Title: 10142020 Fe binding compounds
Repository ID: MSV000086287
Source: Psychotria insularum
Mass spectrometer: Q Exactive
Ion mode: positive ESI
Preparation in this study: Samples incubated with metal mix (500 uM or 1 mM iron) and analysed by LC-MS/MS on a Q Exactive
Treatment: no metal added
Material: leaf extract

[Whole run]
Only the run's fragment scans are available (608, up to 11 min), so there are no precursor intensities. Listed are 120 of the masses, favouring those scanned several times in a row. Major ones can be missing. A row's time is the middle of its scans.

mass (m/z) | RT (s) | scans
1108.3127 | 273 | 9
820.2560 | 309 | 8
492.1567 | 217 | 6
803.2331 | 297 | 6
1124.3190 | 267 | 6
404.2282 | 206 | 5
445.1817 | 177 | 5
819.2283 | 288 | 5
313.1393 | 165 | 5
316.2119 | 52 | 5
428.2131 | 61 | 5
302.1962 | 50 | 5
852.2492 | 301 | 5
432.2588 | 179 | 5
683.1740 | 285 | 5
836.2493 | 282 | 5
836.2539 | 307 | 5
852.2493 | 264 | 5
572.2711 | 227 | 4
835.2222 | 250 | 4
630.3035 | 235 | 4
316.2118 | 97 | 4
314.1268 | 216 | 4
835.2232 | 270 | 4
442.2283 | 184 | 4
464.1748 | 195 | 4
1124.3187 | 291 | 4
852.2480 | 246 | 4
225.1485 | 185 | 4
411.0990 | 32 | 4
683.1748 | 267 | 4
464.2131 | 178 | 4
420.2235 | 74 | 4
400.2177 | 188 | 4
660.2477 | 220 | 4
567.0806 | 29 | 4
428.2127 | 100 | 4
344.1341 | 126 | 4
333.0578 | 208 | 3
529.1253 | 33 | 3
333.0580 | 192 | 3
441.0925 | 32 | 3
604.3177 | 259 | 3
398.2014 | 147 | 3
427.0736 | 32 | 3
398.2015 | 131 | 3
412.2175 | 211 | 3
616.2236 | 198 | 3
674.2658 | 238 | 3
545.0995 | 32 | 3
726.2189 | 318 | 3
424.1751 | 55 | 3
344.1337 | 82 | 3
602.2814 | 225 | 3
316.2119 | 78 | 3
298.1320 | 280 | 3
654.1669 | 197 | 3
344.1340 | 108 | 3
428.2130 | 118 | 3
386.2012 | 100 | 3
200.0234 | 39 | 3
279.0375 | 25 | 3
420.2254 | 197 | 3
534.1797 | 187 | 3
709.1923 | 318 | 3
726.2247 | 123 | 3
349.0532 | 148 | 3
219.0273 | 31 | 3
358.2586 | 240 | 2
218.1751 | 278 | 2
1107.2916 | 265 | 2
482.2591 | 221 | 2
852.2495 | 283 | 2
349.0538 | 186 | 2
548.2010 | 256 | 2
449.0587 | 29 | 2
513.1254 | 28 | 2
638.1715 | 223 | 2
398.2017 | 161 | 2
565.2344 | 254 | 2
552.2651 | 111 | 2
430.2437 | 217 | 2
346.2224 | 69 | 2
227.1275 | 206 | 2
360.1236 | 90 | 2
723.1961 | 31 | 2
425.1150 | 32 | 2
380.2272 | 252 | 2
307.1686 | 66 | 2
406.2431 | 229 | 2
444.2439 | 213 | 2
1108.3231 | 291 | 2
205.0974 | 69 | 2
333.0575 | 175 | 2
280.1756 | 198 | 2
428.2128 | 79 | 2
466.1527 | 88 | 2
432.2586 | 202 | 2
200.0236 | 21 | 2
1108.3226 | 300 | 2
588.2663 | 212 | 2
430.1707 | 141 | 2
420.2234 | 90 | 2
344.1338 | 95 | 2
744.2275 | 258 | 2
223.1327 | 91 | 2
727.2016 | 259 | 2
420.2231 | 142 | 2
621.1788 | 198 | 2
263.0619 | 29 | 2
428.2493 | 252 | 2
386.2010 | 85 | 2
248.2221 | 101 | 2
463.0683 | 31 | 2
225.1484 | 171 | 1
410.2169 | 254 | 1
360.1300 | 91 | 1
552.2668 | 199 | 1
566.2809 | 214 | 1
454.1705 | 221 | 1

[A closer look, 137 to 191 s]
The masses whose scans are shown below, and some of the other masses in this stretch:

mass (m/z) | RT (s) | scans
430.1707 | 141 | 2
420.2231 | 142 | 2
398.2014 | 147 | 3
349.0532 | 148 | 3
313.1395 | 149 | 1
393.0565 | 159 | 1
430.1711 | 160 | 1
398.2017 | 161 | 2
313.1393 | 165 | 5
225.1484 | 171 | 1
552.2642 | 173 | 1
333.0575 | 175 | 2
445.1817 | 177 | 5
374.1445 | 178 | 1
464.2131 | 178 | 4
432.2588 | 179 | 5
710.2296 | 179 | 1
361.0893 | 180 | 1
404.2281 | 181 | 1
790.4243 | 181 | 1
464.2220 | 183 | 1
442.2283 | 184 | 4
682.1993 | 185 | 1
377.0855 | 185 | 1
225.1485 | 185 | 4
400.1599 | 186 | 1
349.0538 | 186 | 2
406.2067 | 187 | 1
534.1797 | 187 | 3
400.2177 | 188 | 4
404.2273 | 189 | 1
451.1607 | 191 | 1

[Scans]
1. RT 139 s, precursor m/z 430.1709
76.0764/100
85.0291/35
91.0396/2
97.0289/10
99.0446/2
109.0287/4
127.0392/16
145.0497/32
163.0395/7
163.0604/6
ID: Ranked ion formulas (unconfirmed): C19H28NO10+, score 0.71. If C19H28NO10+: fragments: 163.0604 C6H11O5+, 163.0395 C9H7O3+, 145.0497 C6H9O4+, 127.0392 C6H7O3+, 97.0289 C5H5O2+, 85.0291 C4H5O2+.

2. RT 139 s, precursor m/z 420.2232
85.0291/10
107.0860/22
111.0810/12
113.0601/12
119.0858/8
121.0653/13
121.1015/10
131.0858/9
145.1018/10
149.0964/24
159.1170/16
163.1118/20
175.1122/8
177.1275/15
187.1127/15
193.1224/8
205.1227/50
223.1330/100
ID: C19H34NO9+; most likely C19H30O9 as [M+NH4]+. No structure assigned. Confidence 0.98.
Fragment ions: 85.0291: C4H5O2+ | 107.0860: C8H11+ | 111.0810: C7H11O+ | 113.0601: C6H9O2+ | 119.0858: C9H11+ | 121.0653: C8H9O+ | 121.1015: C9H13+ | 131.0858: C10H11+ | 145.1018: C11H13+ | 149.0964: C10H13O+ | 159.1170: C12H15+ | 163.1118: C11H15O+ | 175.1122: C12H15O+ | 177.1275: C12H17O+ | 187.1127: C13H15O+ | 193.1224: C12H17O2+ | 205.1227: C13H17O2+ | 223.1330: C13H19O3+
Chance of each structure for C19H30O9 [M+NH4]+: 0.12 CC(=O)C=CC12OC1(C)CC(OC1OC(CO)C(O)C(O)C1O)CC2(C)CO (in silico) | 0.06 Spionoside B, CC(C=CC1(O)C2(C)COC1(C)CC(=O)C2)OC1OC(CO)C(O)C(O)C1O | 0.82 something else

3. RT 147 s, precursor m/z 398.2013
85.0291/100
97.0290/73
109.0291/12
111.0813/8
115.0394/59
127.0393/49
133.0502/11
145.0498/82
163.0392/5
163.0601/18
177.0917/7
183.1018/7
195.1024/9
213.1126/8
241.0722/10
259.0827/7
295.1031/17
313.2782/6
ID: Tentatively C=C(C)CCOC1OC(COC2OCC(O)C(O)C2O)C(O)C(O)C1O or a related isomer (C16H28O10, [M+NH4]+). Confidence 0.52.
Fragment ions: 85.0291: C4H5O2+ | 97.0290: C5H5O2+ | 109.0291: C6H5O2+ | 111.0813: C7H11O+ | 115.0394: C5H7O3+ | 127.0393: C6H7O3+ | 133.0502: C5H9O4+ | 145.0498: C6H9O4+ | 163.0392: C9H7O3+ | 163.0601: C6H11O5+ | 177.0917: C11H13O2+ | 183.1018: C10H15O3+ | 195.1024: C11H15O3+ | 213.1126: C11H17O4+ | 295.1031: C11H19O9+
Chance of each structure for C16H28O10 [M+NH4]+: 0.08 C=C(C)CCOC1OC(COC2OCC(O)C(O)C2O)C(O)C(O)C1O | 0.05 C=C(C)CCOC1OC(COC2OC(CO)C(O)C2O)C(O)C(O)C1O | 0.05 CCC=CCOC1OC(COC2OCC(O)C(O)C2O)C(O)C(O)C1O | 0.82 something else

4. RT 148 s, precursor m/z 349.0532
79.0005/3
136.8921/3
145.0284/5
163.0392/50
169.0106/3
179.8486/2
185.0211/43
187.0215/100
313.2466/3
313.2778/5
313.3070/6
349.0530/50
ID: C14H14NaO9+; most likely C14H14O9 as [M+Na]+. No structure assigned. Confidence 0.99. Class: Cinnamic acids and derivatives.
Fragment ions: 145.0284: C9H5O2+ | 163.0392: C9H7O3+ | 185.0211: C9H6NaO3+ | 187.0215: C5H8NaO6+ | 349.0530: C14H14NaO9+ precursor
Chance of each structure for C14H14O9 [M+Na]+: 0.06 COC(=O)C(OC(=O)C=Cc1ccc(O)c(O)c1)C(O)C(=O)O | 0.04 O=C(O)CC(O)C(OC(=O)C=Cc1ccc(O)c(O)c1)C(=O)O (in silico) | 0.90 something else

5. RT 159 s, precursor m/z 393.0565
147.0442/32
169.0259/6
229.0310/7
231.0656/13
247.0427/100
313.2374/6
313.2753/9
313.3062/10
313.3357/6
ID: Ranked ion formulas (unconfirmed): C16H13N2O10+, score 0.37.

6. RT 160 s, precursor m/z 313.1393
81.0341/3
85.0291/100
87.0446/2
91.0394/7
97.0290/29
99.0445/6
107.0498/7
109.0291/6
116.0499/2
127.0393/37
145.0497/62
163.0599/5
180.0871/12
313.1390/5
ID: [M+NH4]+ of C14H17NO6; probably Prulaurasin, N#CC(OC1OC(CO)C(O)C(O)C1O)c1ccccc1 or a near isomer. Confidence 0.84.
Fragment ions: 85.0291: C4H5O2+ | 91.0394: C3H7O3+ | 97.0290: C5H5O2+ | 99.0445: C5H7O2+ | 107.0498: C7H7O+ | 109.0291: C6H5O2+ | 127.0393: C6H7O3+ | 145.0497: C6H9O4+ | 163.0599: C6H11O5+ | 180.0871: C6H14NO5+ | 313.1390: C14H21N2O6+ precursor

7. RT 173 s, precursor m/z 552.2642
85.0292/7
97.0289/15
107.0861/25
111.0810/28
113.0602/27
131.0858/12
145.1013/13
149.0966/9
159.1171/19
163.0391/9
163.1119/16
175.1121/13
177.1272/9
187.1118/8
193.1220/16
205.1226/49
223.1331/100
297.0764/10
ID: C24H42NO13+; most likely C24H38O13 as [M+NH4]+. No structure assigned. Confidence 0.98.
Fragment ions: 85.0292: C4H5O2+ | 97.0289: C5H5O2+ | 107.0861: C8H11+ | 111.0810: C7H11O+ | 113.0602: C6H9O2+ | 131.0858: C10H11+ | 145.1013: C11H13+ | 149.0966: C10H13O+ | 159.1171: C12H15+ | 163.0391: C9H7O3+ | 163.1119: C11H15O+ | 175.1121: C12H15O+ | 177.1272: C12H17O+ | 187.1118: C13H15O+ | 193.1220: C12H17O2+ | 205.1226: C13H17O2+ | 223.1331: C13H19O3+ | 297.0764: C17H13O5+

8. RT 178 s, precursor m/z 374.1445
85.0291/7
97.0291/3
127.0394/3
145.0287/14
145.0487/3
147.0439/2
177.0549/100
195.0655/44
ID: C16H24NO9+; most likely C16H20O9 as [M+NH4]+. No structure assigned. Confidence 1.00. Class: Organooxygen compounds.
Fragment ions: 85.0291: C4H5O2+ | 145.0287: C9H5O2+ | 177.0549: C10H9O3+ | 195.0655: C10H11O4+
Chance of each structure for C16H20O9 [M+NH4]+: 0.45 COc1cc(C=CC(=O)O)ccc1OC1OC(CO)C(O)C(O)C1O | 0.12 Feruloyl Hexoside, COc1cc(C=CC(=O)OC2OC(CO)C(O)C(O)C2O)ccc1O | 0.04 COc1ccc(C=CC(=O)O)cc1OC1OC(CO)C(O)C(O)C1O | 0.39 something else

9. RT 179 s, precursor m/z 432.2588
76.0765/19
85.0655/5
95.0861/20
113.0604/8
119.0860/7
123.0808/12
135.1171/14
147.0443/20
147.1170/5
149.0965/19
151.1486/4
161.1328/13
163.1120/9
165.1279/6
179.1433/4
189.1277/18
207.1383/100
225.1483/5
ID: C21H38NO8+; most likely C21H34O8 as [M+NH4]+. No structure assigned. Confidence 0.93.
Fragment ions: 85.0655: C5H9O+ | 95.0861: C7H11+ | 113.0604: C6H9O2+ | 119.0860: C9H11+ | 123.0808: C8H11O+ | 135.1171: C10H15+ | 147.0443: C9H7O2+ | 147.1170: C11H15+ | 149.0965: C10H13O+ | 161.1328: C12H17+ | 163.1120: C11H15O+ | 165.1279: C11H17O+ | 189.1277: C13H17O+ | 207.1383: C13H19O2+ | 225.1483: C13H21O3+

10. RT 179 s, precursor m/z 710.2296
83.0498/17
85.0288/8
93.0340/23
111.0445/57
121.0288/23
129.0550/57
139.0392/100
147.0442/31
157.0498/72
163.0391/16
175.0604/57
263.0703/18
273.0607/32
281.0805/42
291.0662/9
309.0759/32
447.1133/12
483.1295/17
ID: C32H40NO17+; most likely C32H36O17 as [M+NH4]+. No structure assigned. Confidence 0.95.
Fragment ions: 83.0498: C5H7O+ | 85.0288: C4H5O2+ | 93.0340: C6H5O+ | 111.0445: C6H7O2+ | 121.0288: C7H5O2+ | 129.0550: C6H9O3+ | 139.0392: C7H7O3+ | 147.0442: C9H7O2+ | 157.0498: C7H9O4+ | 163.0391: C9H7O3+ | 175.0604: C7H11O5+ | 263.0703: C17H11O3+ | 273.0607: C11H13O8+ | 281.0805: C17H13O4+ | 291.0662: C18H11O4+ | 309.0759: C18H13O5+ | 447.1133: C18H23O13+ | 483.1295: C25H23O10+

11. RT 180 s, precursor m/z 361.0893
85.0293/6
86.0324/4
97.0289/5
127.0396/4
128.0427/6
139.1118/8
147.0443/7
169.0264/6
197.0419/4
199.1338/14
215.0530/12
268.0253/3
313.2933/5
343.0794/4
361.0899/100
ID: Composition C16H18NaO8+; not identified further. Confidence 0.97.
Fragment ions: 85.0293: C4H5O2+ | 97.0289: C5H5O2+ | 127.0396: C6H7O3+ | 139.1118: C9H15O+ | 147.0443: C9H7O2+ | 169.0264: C9H6NaO2+ | 197.0419: C7H10NaO5+ | 215.0530: C7H12NaO6+ | 343.0794: C16H16NaO7+ (loss of H2O) | 361.0899: C16H18NaO8+ precursor

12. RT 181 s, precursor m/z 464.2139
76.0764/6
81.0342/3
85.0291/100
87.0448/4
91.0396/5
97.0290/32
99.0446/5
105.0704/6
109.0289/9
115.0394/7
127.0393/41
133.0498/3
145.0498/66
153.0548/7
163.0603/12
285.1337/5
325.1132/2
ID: Composition C20H34NO11+; not identified further. Confidence 1.00.
Fragment ions: 85.0291: C4H5O2+ | 91.0396: C3H7O3+ | 97.0290: C5H5O2+ | 99.0446: C5H7O2+ | 105.0704: C8H9+ | 109.0289: C6H5O2+ | 115.0394: C5H7O3+ | 127.0393: C6H7O3+ | 145.0498: C6H9O4+ | 153.0548: C8H9O3+ | 163.0603: C6H11O5+ | 285.1337: C14H21O6+

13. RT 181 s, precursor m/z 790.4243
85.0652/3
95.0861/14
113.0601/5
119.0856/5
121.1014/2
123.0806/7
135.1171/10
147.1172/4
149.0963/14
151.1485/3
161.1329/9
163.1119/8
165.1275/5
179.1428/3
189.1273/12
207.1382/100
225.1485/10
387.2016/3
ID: Ion formula probably C38H64NO16+. Confidence 0.60.
Fragment ions: 95.0861: C7H11+ | 113.0601: C6H9O2+ | 119.0856: C9H11+ | 123.0806: C8H11O+ | 135.1171: C10H15+ | 149.0963: C10H13O+ | 161.1329: C12H17+ | 163.1119: C11H15O+ | 165.1275: C11H17O+ | 189.1273: C13H17O+ | 207.1382: C13H19O2+ | 225.1485: C13H21O3+

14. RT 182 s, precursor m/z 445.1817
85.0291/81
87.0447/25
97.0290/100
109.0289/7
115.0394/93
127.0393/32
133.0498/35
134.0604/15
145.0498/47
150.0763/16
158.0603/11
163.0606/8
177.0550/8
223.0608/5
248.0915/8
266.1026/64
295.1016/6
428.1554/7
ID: C19H29N2O10+; most likely C19H25NO10 as [M+NH4]+. No structure assigned. Confidence 0.99.
Fragment ions: 85.0291: C4H5O2+ | 87.0447: C4H7O2+ | 97.0290: C5H5O2+ | 109.0289: C6H5O2+ | 115.0394: C5H7O3+ | 127.0393: C6H7O3+ | 133.0498: C5H9O4+ | 134.0604: C8H8NO+ | 145.0498: C6H9O4+ | 150.0763: C5H12NO4+ | 158.0603: C10H8NO+ | 163.0606: C6H11O5+ | 177.0550: C10H9O3+ | 223.0608: C11H11O5+ | 248.0915: C13H14NO4+ | 266.1026: C13H16NO5+ | 295.1016: C11H19O9+ | 428.1554: C19H26NO10+ (loss of NH3)
Chance of each structure for C19H25NO10 [M+NH4]+: 0.10 Vicianin, N#CC(OC1OC(COC2OCC(O)C(O)C2O)C(O)C(O)C1O)c1ccccc1 | 0.90 something else

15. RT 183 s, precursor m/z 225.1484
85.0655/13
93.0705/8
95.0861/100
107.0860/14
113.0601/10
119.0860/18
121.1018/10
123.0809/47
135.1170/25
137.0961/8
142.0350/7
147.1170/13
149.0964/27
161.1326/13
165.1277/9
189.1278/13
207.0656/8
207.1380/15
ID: Composition C13H21O3+; not identified further. Confidence 1.00.
Fragment ions: 85.0655: C5H9O+ | 93.0705: C7H9+ | 95.0861: C7H11+ | 107.0860: C8H11+ | 113.0601: C6H9O2+ | 119.0860: C9H11+ | 121.1018: C9H13+ | 123.0809: C8H11O+ | 135.1170: C10H15+ (loss of C3H6O3) | 137.0961: C9H13O+ (loss of C4H8O2) | 147.1170: C11H15+ (loss of C2H6O3) | 149.0964: C10H13O+ (loss of C3H8O2) | 161.1326: C12H17+ (loss of CH2O2 + H2O) | 165.1277: C11H17O+ (loss of C2H4O2) | 189.1278: C13H17O+ (loss of 2 H2O) | 207.1380: C13H19O2+ (loss of H2O)

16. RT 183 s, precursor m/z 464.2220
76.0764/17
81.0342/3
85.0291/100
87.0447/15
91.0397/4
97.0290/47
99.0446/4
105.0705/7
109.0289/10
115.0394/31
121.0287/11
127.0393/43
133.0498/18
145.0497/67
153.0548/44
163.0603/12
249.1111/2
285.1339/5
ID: Ranked ion formulas (unconfirmed): C23H34N3O5S+, score 0.13. Low-mass fragments fit 115.0394 C5H7O3+, 105.0705 C8H9+, 97.0290 C5H5O2+, 87.0447 C4H7O2+, 85.0291 C4H5O2+, 76.0764 C3H10NO+.

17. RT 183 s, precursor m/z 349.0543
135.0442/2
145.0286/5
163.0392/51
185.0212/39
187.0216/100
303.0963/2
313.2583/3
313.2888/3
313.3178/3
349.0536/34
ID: C14H14NaO9+; most likely C14H14O9 as [M+Na]+. No structure assigned. Confidence 1.00.
Fragment ions: 145.0286: C9H5O2+ | 163.0392: C9H7O3+ | 185.0212: C9H6NaO3+ | 187.0216: C5H8NaO6+ | 349.0536: C14H14NaO9+ precursor
Chance of each structure for C14H14O9 [M+Na]+: 0.06 COC(=O)C(OC(=O)C=Cc1ccc(O)c(O)c1)C(O)C(=O)O | 0.04 O=C(O)CC(O)C(OC(=O)C=Cc1ccc(O)c(O)c1)C(=O)O (in silico) | 0.90 something else

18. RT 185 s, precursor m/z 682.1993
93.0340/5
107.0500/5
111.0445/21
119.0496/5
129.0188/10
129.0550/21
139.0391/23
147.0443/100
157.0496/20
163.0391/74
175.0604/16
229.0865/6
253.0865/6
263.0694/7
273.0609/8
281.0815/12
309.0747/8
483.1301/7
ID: Ion formula probably C30H36NO17+. Confidence 0.53.
Fragment ions: 93.0340: C6H5O+ | 107.0500: C7H7O+ | 111.0445: C6H7O2+ | 119.0496: C8H7O+ | 129.0188: C5H5O4+ | 129.0550: C6H9O3+ | 139.0391: C7H7O3+ | 147.0443: C9H7O2+ | 157.0496: C7H9O4+ | 163.0391: C9H7O3+ | 175.0604: C7H11O5+ | 229.0865: C14H13O3+ | 253.0865: C16H13O3+ | 273.0609: C11H13O8+ | 281.0815: C17H13O4+ | 483.1301: C25H23O10+

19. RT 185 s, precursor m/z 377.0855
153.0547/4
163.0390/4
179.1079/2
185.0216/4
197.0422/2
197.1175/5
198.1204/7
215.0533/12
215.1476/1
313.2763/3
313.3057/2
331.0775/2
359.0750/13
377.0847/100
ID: Chlorogenic Acid, O=C(C=Cc1ccc(O)c(O)c1)OC1CC(O)(C(=O)O)CC(O)C1O or a close isomer (C16H18O9, [M+Na]+). Confidence 0.99. Class: Organooxygen compounds.
Fragment ions: 153.0547: C8H9O3+ | 163.0390: C9H7O3+ | 179.1079: C11H15O2+ | 185.0216: C9H6NaO3+ | 197.0422: C7H10NaO5+ | 215.0533: C7H12NaO6+ | 359.0750: C16H16NaO8+ (loss of H2O) | 377.0847: C16H18NaO9+ precursor
Chance of each structure for C16H18O9 [M+Na]+: 0.34 Chlorogenic Acid, O=C(C=Cc1ccc(O)c(O)c1)OC1CC(O)(C(=O)O)CC(O)C1O | 0.08 Cryptochlorogenic acid, O=C(C=Cc1ccc(O)c(O)c1)OC1C(O)CC(O)(C(=O)O)CC1O | 0.07 1-Caffeoylquinic acid, O=C(C=Cc1ccc(O)c(O)c1)OC1(C(=O)O)CC(O)C(O)C(O)C1 | 0.04 O=C(C=Cc1cccc(O)c1O)OC1CC(O)(C(=O)O)CC(O)C1O | 0.47 something else

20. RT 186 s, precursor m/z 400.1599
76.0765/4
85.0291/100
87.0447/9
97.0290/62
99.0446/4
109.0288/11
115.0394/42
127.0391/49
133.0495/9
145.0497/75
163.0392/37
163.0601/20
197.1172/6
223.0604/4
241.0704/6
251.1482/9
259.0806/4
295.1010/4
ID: Ranked ion formulas (unconfirmed): C18H26NO9+, score 0.58. The first would be C18H22O9 as [M+NH4]+. If C18H26NO9+: fragments: 241.0704 C11H13O6+, 223.0604 C11H11O5+, 197.1172 C11H17O3+, 163.0601 C6H11O5+, 163.0392 C9H7O3+, 145.0497 C6H9O4+, 133.0495 C5H9O4+, 127.0391 C6H7O3+, 115.0394 C5H7O3+, 109.0288 C6H5O2+, 99.0446 C5H7O2+, 97.0290 C5H5O2+, 87.0447 C4H7O2+, 85.0291 C4H5O2+.

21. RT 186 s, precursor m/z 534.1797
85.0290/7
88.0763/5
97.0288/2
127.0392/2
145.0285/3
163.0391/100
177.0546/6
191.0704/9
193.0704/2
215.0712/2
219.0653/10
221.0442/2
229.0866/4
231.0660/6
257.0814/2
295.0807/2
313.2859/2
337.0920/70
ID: C22H32NO14+; most likely C22H28O14 as [M+NH4]+. No structure assigned. Confidence 0.88.
Fragment ions: 85.0290: C4H5O2+ | 163.0391: C9H7O3+ | 177.0546: C10H9O3+ | 191.0704: C11H11O3+ | 219.0653: C12H11O4+ | 231.0660: C13H11O4+ | 337.0920: C16H17O8+

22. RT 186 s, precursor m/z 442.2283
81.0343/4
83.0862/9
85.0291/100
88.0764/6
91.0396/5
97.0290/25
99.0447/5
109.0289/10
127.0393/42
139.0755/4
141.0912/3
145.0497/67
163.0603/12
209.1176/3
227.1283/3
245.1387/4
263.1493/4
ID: C18H36NO11+; most likely C18H32O11 as [M+NH4]+. No structure assigned. Confidence 0.99.
Fragment ions: 83.0862: C6H11+ | 85.0291: C4H5O2+ | 91.0396: C3H7O3+ | 97.0290: C5H5O2+ | 99.0447: C5H7O2+ | 109.0289: C6H5O2+ | 127.0393: C6H7O3+ | 145.0497: C6H9O4+ | 163.0603: C6H11O5+ | 263.1493: C12H23O6+

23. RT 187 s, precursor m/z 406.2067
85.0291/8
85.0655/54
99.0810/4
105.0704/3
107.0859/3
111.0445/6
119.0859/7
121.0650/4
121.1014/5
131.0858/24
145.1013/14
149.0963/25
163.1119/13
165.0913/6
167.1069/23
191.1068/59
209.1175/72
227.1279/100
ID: 12:4+3O fatty acyl hexoside, C18H28O9, [M+NH4]+, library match (level 2). SMILES O=C(O)CC1CCC(=O)C1CC=CCCOC1OC(CO)C(O)C(O)C1O No standard was run, so an isomer is possible.
Fragment ions: 85.0291: C4H5O2+ | 85.0655: C5H9O+ | 99.0810: C6H11O+ | 105.0704: C8H9+ | 107.0859: C8H11+ | 111.0445: C6H7O2+ | 119.0859: C9H11+ | 121.0650: C8H9O+ | 121.1014: C9H13+ | 131.0858: C10H11+ | 145.1013: C11H13+ | 149.0963: C10H13O+ | 163.1119: C11H15O+ | 165.0913: C10H13O2+ | 167.1069: C10H15O2+ | 191.1068: C12H15O2+ | 209.1175: C12H17O3+ | 227.1279: C12H19O4+

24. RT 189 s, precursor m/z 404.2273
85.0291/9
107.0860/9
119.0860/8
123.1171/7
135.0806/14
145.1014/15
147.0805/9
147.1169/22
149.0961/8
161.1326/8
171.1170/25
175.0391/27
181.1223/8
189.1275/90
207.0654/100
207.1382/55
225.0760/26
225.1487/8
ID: C19H34NO8+; most likely C19H30O8 as [M+NH4]+. No structure assigned. Confidence 0.92.
Fragment ions: 85.0291: C4H5O2+ | 107.0860: C8H11+ | 119.0860: C9H11+ | 123.1171: C9H15+ | 135.0806: C9H11O+ | 145.1014: C11H13+ | 147.0805: C10H11O+ | 147.1169: C11H15+ | 149.0961: C10H13O+ | 161.1326: C12H17+ | 171.1170: C13H15+ | 175.0391: C10H7O3+ | 181.1223: C11H17O2+ | 189.1275: C13H17O+ | 207.0654: C11H11O4+ | 207.1382: C13H19O2+ | 225.1487: C13H21O3+

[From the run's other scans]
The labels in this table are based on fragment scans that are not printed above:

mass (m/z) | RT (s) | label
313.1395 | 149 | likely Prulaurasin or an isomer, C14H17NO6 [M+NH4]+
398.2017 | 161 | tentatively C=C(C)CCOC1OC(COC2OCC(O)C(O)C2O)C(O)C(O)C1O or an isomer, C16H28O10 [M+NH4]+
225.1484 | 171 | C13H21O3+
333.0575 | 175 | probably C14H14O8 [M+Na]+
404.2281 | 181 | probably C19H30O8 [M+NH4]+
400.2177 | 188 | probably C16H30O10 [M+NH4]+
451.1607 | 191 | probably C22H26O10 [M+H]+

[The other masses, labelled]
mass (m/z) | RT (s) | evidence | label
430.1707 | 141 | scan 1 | no label
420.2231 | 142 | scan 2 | probably C19H30O9 [M+NH4]+
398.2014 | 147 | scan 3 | tentatively C=C(C)CCOC1OC(COC2OCC(O)C(O)C2O)C(O)C(O)C1O or an isomer, C16H28O10 [M+NH4]+
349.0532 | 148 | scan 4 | probably C14H14O9 [M+Na]+
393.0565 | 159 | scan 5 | no label
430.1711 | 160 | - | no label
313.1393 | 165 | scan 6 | likely Prulaurasin or an isomer, C14H17NO6 [M+NH4]+
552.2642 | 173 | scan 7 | probably C24H38O13 [M+NH4]+
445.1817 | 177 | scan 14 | probably C19H25NO10 [M+NH4]+
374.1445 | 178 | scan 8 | probably C16H20O9 [M+NH4]+
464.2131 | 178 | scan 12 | C20H34NO11+
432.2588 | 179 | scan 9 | probably C21H34O8 [M+NH4]+
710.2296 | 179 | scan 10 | probably C32H36O17 [M+NH4]+
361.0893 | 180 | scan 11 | C16H18NaO8+
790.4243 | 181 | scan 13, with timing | probably [2M+NH4]+ of the molecule that gives 404.2281 (C19H30O8)
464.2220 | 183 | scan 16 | no label
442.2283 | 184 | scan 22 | probably C18H32O11 [M+NH4]+
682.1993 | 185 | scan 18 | tentatively C30H36NO17+
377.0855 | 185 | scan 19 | Chlorogenic Acid or an isomer, C16H18O9 [M+Na]+
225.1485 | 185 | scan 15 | C13H21O3+
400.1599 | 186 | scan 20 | no label
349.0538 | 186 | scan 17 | probably C14H14O9 [M+Na]+
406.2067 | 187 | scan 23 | putatively 12:4+3O fatty acyl hexoside or an isomer, C18H28O9 [M+NH4]+
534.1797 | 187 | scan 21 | probably C22H28O14 [M+NH4]+
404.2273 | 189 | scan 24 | probably C19H30O8 [M+NH4]+

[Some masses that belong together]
- At 181 s, 2 masses probably come from one molecule, C19H30O8: 404.2281 [M+NH4]+ and 790.4243 [2M+NH4]+.